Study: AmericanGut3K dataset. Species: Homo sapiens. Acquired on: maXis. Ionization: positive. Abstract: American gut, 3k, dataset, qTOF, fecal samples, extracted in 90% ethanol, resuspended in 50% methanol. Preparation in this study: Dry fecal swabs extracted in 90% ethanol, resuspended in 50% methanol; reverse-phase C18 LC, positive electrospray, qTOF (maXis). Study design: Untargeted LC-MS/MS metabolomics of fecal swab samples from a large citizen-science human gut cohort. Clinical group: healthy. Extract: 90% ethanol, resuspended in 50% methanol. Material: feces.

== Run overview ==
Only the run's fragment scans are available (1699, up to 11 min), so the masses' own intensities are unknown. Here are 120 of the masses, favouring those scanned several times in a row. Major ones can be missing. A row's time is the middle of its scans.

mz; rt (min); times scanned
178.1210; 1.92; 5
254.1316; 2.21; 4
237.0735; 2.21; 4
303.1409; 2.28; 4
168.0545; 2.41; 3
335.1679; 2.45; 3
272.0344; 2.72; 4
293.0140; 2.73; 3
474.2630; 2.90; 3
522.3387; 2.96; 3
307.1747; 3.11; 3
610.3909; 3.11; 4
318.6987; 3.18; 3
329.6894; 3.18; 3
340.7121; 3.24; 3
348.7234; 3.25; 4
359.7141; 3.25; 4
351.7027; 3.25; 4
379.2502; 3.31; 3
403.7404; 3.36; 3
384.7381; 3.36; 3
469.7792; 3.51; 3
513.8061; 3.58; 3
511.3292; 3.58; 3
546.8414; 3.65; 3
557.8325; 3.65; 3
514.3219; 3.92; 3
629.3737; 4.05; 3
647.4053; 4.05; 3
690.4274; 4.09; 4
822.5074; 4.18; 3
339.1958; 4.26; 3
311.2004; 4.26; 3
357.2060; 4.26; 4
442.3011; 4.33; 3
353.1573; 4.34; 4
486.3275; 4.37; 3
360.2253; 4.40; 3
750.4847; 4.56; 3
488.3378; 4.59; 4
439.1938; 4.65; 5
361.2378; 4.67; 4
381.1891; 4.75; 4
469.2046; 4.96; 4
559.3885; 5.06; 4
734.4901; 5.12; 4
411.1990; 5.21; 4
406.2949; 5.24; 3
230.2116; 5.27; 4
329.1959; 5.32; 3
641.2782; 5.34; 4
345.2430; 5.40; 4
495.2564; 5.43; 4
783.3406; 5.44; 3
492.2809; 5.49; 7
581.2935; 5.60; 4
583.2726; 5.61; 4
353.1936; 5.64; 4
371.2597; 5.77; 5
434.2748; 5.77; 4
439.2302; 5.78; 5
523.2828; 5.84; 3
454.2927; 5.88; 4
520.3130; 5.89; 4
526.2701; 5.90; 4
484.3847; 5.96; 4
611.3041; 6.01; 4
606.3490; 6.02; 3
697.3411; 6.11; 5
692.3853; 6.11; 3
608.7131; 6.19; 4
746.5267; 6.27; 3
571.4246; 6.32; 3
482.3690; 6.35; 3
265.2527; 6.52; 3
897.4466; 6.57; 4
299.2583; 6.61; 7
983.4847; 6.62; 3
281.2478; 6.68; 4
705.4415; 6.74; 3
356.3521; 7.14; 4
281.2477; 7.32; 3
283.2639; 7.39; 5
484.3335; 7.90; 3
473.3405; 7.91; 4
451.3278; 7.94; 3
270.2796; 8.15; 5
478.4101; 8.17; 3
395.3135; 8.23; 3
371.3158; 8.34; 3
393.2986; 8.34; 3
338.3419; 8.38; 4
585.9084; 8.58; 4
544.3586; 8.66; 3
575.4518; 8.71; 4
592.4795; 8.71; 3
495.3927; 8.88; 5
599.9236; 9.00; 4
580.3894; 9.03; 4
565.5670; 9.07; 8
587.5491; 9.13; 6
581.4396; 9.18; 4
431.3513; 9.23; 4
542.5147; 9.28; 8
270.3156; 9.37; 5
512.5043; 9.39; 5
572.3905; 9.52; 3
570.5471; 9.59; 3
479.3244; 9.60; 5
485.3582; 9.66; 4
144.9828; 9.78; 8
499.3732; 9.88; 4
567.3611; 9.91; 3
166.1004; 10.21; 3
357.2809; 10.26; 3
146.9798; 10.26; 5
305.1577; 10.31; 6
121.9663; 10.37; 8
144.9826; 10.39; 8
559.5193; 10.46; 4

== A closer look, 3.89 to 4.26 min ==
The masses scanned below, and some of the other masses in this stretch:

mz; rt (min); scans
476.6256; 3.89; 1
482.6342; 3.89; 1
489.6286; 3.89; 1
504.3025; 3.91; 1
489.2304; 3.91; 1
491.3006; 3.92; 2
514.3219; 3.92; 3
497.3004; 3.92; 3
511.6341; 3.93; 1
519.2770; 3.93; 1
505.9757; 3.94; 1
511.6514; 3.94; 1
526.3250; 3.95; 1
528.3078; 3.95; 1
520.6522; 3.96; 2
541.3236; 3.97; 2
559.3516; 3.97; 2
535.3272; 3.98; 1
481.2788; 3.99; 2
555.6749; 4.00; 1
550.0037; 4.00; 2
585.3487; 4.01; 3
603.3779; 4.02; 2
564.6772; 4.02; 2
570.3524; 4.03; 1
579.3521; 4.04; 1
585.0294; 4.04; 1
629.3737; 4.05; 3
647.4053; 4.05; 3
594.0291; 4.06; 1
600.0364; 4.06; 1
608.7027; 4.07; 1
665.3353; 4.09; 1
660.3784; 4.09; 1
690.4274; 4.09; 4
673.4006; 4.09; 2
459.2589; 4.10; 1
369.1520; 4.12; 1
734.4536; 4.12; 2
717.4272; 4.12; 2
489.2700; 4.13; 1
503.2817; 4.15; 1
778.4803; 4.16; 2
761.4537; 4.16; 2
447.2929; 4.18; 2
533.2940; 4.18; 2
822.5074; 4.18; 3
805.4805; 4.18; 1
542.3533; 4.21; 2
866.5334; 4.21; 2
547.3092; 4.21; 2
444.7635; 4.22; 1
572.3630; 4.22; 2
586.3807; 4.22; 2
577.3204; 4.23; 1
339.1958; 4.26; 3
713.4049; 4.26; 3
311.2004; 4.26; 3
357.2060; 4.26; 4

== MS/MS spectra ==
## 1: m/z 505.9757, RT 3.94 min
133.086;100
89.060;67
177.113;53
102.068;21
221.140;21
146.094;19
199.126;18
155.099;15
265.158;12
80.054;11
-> Low-mass fragments fit 89.060 C4H9O2+. Often a marker: 89.060 (polyethylene glycol unit); isomers are possible.

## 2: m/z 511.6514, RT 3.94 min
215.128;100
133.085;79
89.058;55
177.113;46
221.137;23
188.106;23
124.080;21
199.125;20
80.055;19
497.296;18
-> Unknown.

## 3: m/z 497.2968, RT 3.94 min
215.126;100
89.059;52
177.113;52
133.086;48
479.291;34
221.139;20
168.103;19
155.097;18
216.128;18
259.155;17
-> Tentative composition C23H45O11+. This ion alone may not settle the call.

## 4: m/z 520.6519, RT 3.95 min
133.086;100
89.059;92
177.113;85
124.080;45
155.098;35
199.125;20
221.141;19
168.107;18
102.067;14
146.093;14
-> Low-mass fragments fit 89.059 C4H9O2+. Often a marker: 89.059 (polyethylene glycol unit); isomers are possible.

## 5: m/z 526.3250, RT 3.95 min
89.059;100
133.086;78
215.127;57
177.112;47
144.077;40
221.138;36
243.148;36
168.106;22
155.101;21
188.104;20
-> Tentative composition C24H48NO11+. This scan alone may not settle the call. Estimated probability 0.52.
Annotated peaks:
- m/z 221.138 C10H21O5+
- m/z 215.127 C11H19O4+
- m/z 89.059 C4H9O2+

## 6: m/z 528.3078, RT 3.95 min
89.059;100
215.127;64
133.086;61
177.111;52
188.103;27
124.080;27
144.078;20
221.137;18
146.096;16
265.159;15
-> Tentative composition C27H47NO7P+. The call may need more than this one scan. Estimated probability 0.55.
Annotated peaks:
- m/z 265.159 C19H21O+
- m/z 215.127 C11H19O4+
- m/z 146.096 C10H12N+

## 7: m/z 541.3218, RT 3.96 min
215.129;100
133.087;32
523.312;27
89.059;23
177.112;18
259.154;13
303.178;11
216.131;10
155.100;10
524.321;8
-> Composition C25H49O12+; not identified further. This scan alone may not settle the call.

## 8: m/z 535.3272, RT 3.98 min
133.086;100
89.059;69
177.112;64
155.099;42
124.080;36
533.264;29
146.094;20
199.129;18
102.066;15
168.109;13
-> Tentative composition C30H47O8+. This scan alone may not settle the call. Estimated probability 0.81.

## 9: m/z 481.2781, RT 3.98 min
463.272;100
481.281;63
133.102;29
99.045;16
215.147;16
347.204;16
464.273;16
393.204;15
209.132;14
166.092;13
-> Tentative composition C26H41O8+. This scan alone may not settle the call.

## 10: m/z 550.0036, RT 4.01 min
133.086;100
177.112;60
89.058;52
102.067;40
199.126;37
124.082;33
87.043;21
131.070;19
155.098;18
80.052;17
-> Unassigned.

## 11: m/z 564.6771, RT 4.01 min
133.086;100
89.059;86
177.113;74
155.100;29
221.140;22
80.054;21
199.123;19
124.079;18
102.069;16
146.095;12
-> Low-mass fragments fit 89.059 C4H9O2+. Often a marker: 89.059 (polyethylene glycol unit); isomers are possible.

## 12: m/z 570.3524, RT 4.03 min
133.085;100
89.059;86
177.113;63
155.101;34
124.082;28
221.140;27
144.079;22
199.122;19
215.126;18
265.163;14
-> Low-mass fragments fit 89.059 C4H9O2+. Often a marker: 89.059 (polyethylene glycol unit); isomers are possible.

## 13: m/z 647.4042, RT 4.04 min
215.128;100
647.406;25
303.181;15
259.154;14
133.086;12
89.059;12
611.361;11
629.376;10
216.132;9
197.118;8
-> Low-mass fragments fit 89.059 C4H9O2+.

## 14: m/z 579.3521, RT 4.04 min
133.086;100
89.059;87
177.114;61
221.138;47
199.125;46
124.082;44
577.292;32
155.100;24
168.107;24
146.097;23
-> Tentative composition C32H51O9+. This scan alone may not settle the call.

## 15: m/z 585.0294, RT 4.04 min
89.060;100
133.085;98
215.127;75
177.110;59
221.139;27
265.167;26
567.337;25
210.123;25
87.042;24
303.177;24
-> Low-mass fragments fit 89.060 C4H9O2+. Often a marker: 89.060 (polyethylene glycol unit); isomers are possible.

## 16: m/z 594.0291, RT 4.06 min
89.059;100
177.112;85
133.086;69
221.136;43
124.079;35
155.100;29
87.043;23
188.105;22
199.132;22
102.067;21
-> Low-mass fragments fit 89.059 C4H9O2+. Often a marker: 89.059 (polyethylene glycol unit); isomers are possible.

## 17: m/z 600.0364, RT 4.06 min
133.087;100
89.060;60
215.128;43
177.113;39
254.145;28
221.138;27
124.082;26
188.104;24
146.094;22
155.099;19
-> Low-mass fragments fit 89.060 C4H9O2+. Often a marker: 89.060 (polyethylene glycol unit); isomers are possible.

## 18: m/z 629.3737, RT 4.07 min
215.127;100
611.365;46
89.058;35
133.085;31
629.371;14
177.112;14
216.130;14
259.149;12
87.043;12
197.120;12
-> Likely formula C29H56O14 ([M+H]+, ion C29H57O14+). This scan alone may not settle the call. Estimated probability 0.70.
Possible structures for C29H56O14 [M+H]+ (probability):
- 0.31 C#CCOCCOCCOCCOCCOCCOCCOCCOCCOCCOCCOCCOCCOCCO
- 0.69 other
Annotated peaks:
- m/z 629.371 C29H57O14+ (precursor)
- m/z 611.365 C29H55O13+ loss of H2O
- m/z 259.149 C20H19+
- m/z 215.127 C11H19O4+

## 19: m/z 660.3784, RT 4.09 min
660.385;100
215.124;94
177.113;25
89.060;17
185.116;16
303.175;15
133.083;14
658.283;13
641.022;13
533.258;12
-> Low-mass fragments fit 89.060 C4H9O2+. Often a marker: 89.060 (polyethylene glycol unit); isomers are possible.

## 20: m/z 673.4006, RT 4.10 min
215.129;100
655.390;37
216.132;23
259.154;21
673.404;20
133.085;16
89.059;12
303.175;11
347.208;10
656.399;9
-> Likely formula C31H60O15 ([M+H]+, ion C31H61O15+).

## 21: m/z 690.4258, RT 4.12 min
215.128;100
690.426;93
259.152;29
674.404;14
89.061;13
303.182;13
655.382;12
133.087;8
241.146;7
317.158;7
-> Appears at about the same time as scan 20, and together they fit one molecule, C31H60O15, as [M+H]+ there and [M+NH4]+ here. The ion is then C31H64NO15+.
Possible structures for C31H60O15 [M+NH4]+ (probability):
- 0.16 O=C(O)CCCCCCCC(=O)OCCOCCOCCOCCOCCOCCOCCOCCOCCOCCOCCO (in silico)
- 0.84 other
Annotated peaks:
- m/z 690.426 C31H64NO15+ (precursor)
- m/z 317.158 C15H25O7+
- m/z 303.182 C18H25NO3+•
- m/z 259.152 C13H23O5+
- m/z 215.128 C11H19O4+

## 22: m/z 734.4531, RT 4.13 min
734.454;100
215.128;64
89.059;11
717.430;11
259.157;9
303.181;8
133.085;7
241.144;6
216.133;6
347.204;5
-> Likely formula C33H64O16 ([M+NH4]+, ion C33H68NO16+). Estimated probability 0.83.
Annotated peaks:
- m/z 734.454 C33H68NO16+ (precursor)
- m/z 347.204 C17H31O7+
- m/z 303.181 C15H27O6+
- m/z 259.157 C16H21NO2+•
- m/z 241.144 C13H21O4+
- m/z 215.128 C11H19O4+
- m/z 89.059 C4H9O2+

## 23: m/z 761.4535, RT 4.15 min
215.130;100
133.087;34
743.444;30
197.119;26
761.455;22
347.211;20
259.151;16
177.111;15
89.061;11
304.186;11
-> Composition C35H69O17+; not identified further. This scan alone may not settle the call. Much of the strong signal is not assigned to this ion.

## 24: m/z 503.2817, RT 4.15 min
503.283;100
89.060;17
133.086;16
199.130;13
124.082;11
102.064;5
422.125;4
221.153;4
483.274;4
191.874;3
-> Tentative composition C23H44NaO10+. This ion alone may not settle the call.

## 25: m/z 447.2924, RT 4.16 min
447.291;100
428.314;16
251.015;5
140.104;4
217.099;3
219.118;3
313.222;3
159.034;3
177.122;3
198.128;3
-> Tentative composition C21H44NaO8+. This ion alone may not settle the call.

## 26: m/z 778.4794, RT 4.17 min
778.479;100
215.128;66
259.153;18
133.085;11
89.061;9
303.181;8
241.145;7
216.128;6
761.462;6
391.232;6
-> Likely formula C35H68O17 ([M+NH4]+, ion C35H72NO17+). This scan alone may not settle the call. Estimated probability 0.91.
Possible structures for C35H68O17 [M+NH4]+ (probability):
- 0.18 O=C(O)CCCCCCCC(=O)OCCOCCOCCOCCOCCOCCOCCOCCOCCOCCOCCOCCOCCO (in silico)
- 0.82 other
Annotated peaks:
- m/z 778.479 C35H72NO17+ (precursor)
- m/z 391.232 C19H35O8+
- m/z 303.181 C15H27O6+
- m/z 259.153 C13H23O5+
- m/z 241.145 C16H19NO+•
- m/z 215.128 C11H19O4+

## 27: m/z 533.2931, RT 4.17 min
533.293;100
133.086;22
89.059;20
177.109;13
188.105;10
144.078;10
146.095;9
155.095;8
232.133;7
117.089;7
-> Tentative composition C26H45O11+. This scan alone may not settle the call.

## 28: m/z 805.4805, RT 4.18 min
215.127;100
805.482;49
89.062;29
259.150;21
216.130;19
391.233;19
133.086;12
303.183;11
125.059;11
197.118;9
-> Tentative composition C37H73O18+. This ion alone may not settle the call. Estimated probability 0.85.
Annotated peaks:
- m/z 805.482 C37H73O18+ (precursor)
- m/z 391.233 C19H35O8+
- m/z 215.127 C11H19O4+
- m/z 197.118 C11H17O3+
- m/z 125.059 C7H9O2+

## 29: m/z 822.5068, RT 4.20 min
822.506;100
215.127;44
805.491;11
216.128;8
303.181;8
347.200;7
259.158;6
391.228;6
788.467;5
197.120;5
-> Likely formula C37H72O18 ([M+NH4]+, ion C37H76NO18+). This scan alone may not settle the call. Estimated probability 0.86.
Possible structures for C37H72O18 [M+NH4]+ (probability):
- 0.16 O=C(O)CCCCCCCC(=O)OCCOCCOCCOCCOCCOCCOCCOCCOCCOCCOCCOCCOCCOCCO (in silico)
- 0.84 other
Annotated peaks:
- m/z 391.228 C26H31O3+
- m/z 347.200 C24H27O2+
- m/z 303.181 C15H27O6+
- m/z 215.127 C11H19O4+
- m/z 197.120 C14H15N+•

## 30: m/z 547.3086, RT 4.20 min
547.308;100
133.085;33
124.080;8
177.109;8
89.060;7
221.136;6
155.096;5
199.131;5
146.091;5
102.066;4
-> Tentative composition C27H47O11+. This scan alone may not settle the call.

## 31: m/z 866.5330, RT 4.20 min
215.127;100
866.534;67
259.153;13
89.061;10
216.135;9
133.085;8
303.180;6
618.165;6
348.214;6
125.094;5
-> Likely formula C39H76O19 ([M+NH4]+, ion C39H80NO19+). This scan alone may not settle the call. Estimated probability 0.89.
Possible structures for C39H76O19 [M+NH4]+ (probability):
- 0.17 O=C(O)CCCCCCCC(=O)OCCOCCOCCOCCOCCOCCOCCOCCOCCOCCOCCOCCOCCOCCOCCO (in silico)
- 0.83 other
Annotated peaks:
- m/z 866.534 C39H80NO19+ (precursor)
- m/z 303.180 C15H27O6+
- m/z 259.153 C13H23O5+
- m/z 215.127 C11H19O4+
- m/z 89.061 C4H9O2+

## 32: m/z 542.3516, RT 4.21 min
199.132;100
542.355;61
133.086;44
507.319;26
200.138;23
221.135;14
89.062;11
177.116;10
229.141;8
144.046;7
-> Tentative composition C25H52NO11+. This scan alone may not settle the call. Estimated probability 0.79.
Annotated peaks:
- m/z 542.355 C25H52NO11+ (precursor)
- m/z 199.132 C11H19O3+

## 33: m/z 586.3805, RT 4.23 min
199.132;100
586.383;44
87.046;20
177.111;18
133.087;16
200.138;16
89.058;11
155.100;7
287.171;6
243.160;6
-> Likely formula C27H52O12 ([M+NH4]+, ion C27H56NO12+). This scan alone may not settle the call. Estimated probability 0.72.
Annotated peaks:
- m/z 586.383 C27H56NO12+ (precursor)
- m/z 243.160 C13H23O4+
- m/z 199.132 C11H19O3+

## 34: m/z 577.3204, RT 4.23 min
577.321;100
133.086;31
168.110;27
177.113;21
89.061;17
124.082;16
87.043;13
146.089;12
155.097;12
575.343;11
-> Tentative composition C28H49O12+. This scan alone may not settle the call.

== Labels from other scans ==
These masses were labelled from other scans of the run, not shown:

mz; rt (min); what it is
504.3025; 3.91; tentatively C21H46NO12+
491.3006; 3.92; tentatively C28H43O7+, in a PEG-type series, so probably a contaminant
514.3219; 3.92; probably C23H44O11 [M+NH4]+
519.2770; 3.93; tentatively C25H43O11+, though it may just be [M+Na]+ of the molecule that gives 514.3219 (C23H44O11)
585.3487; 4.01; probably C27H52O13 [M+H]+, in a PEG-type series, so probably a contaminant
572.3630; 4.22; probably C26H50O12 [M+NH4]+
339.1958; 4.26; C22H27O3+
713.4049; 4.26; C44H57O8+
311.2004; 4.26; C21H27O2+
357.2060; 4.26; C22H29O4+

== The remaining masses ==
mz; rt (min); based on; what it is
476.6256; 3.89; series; probably an ethoxylated polymer, one of a series with steps of C2H4O
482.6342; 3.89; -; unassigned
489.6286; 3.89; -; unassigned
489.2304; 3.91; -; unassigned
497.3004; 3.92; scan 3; tentatively C23H45O11+, in a PEG-type series, so probably a contaminant
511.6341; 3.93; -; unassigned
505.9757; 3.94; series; probably an ethoxylated polymer, one of a series with steps of C2H4O
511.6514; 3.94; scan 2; unassigned
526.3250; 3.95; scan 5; tentatively C24H48NO11+
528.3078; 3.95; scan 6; tentatively C27H47NO7P+
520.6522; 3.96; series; probably an ethoxylated polymer, one of a series with steps of C2H4O
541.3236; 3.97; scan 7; probably C25H49O12+, in a PEG-type series, so probably a contaminant
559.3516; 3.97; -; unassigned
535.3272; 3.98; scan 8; tentatively C30H47O8+, in a PEG-type series, so probably a contaminant
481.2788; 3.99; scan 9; tentatively C26H41O8+
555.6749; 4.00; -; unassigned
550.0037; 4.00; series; probably an ethoxylated polymer, one of a series with steps of C2H4O
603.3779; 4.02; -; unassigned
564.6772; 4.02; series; probably an ethoxylated polymer, one of a series with steps of C2H4O
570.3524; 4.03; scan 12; unassigned
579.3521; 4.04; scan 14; tentatively C32H51O9+, in a PEG-type series, so probably a contaminant
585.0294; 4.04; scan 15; unassigned
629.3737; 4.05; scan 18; probably C29H56O14 [M+H]+, in a PEG-type series, so probably a contaminant
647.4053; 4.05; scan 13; unassigned
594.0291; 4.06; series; probably an ethoxylated polymer, one of a series with steps of C2H4O
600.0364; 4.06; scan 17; unassigned
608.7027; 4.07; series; probably an ethoxylated polymer, one of a series with steps of C2H4O
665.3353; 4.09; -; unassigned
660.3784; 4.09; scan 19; unassigned
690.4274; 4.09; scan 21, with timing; probably [M+NH4]+ of the molecule that gives 673.4006 (C31H60O15), in a PEG-type series, so probably a contaminant
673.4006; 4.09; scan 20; probably C31H60O15 [M+H]+, in a PEG-type series, so probably a contaminant
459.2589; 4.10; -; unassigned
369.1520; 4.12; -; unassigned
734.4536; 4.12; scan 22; probably C33H64O16 [M+NH4]+, in a PEG-type series, so probably a contaminant
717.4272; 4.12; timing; probably [M+H]+ of the molecule that gives 734.4536 (C33H64O16), in a PEG-type series, so probably a contaminant
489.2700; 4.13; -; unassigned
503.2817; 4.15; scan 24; tentatively C23H44NaO10+
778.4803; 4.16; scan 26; probably C35H68O17 [M+NH4]+, in a PEG-type series, so probably a contaminant
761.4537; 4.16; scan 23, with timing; probably [M+H]+ of the molecule that gives 778.4803 (C35H68O17), in a PEG-type series, so probably a contaminant
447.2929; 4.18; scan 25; tentatively C21H44NaO8+
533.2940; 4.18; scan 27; tentatively C26H45O11+
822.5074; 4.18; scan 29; probably C37H72O18 [M+NH4]+, in a PEG-type series, so probably a contaminant
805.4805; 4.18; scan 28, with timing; probably [M+H]+ of the molecule that gives 822.5074 (C37H72O18), in a PEG-type series, so probably a contaminant
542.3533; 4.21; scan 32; tentatively C25H52NO11+, in a PEG-type series, so probably a contaminant
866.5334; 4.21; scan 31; probably C39H76O19 [M+NH4]+, in a PEG-type series, so probably a contaminant
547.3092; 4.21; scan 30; tentatively C27H47O11+
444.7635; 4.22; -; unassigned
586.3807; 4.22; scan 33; probably C27H52O12 [M+NH4]+, in a PEG-type series, so probably a contaminant
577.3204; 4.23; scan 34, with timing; tentatively C28H49O12+, though it may just be [M+Na]+ of the molecule that gives 572.3630 (C26H50O12)

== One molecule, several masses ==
- At 4.09 min, 2 masses probably come from one molecule, C31H60O15, in a PEG-type series, so probably a contaminant: 673.4006 [M+H]+ and 690.4274 [M+NH4]+.
- At 4.12 min, 2 masses probably come from one molecule, C33H64O16, in a PEG-type series, so probably a contaminant: 734.4536 [M+NH4]+ and 717.4272 [M+H]+.
- At 4.16 min, 2 masses probably come from one molecule, C35H68O17, in a PEG-type series, so probably a contaminant: 778.4803 [M+NH4]+ and 761.4537 [M+H]+.
- At 4.18 min, 2 masses probably come from one molecule, C37H72O18, in a PEG-type series, so probably a contaminant: 822.5074 [M+NH4]+ and 805.4805 [M+H]+.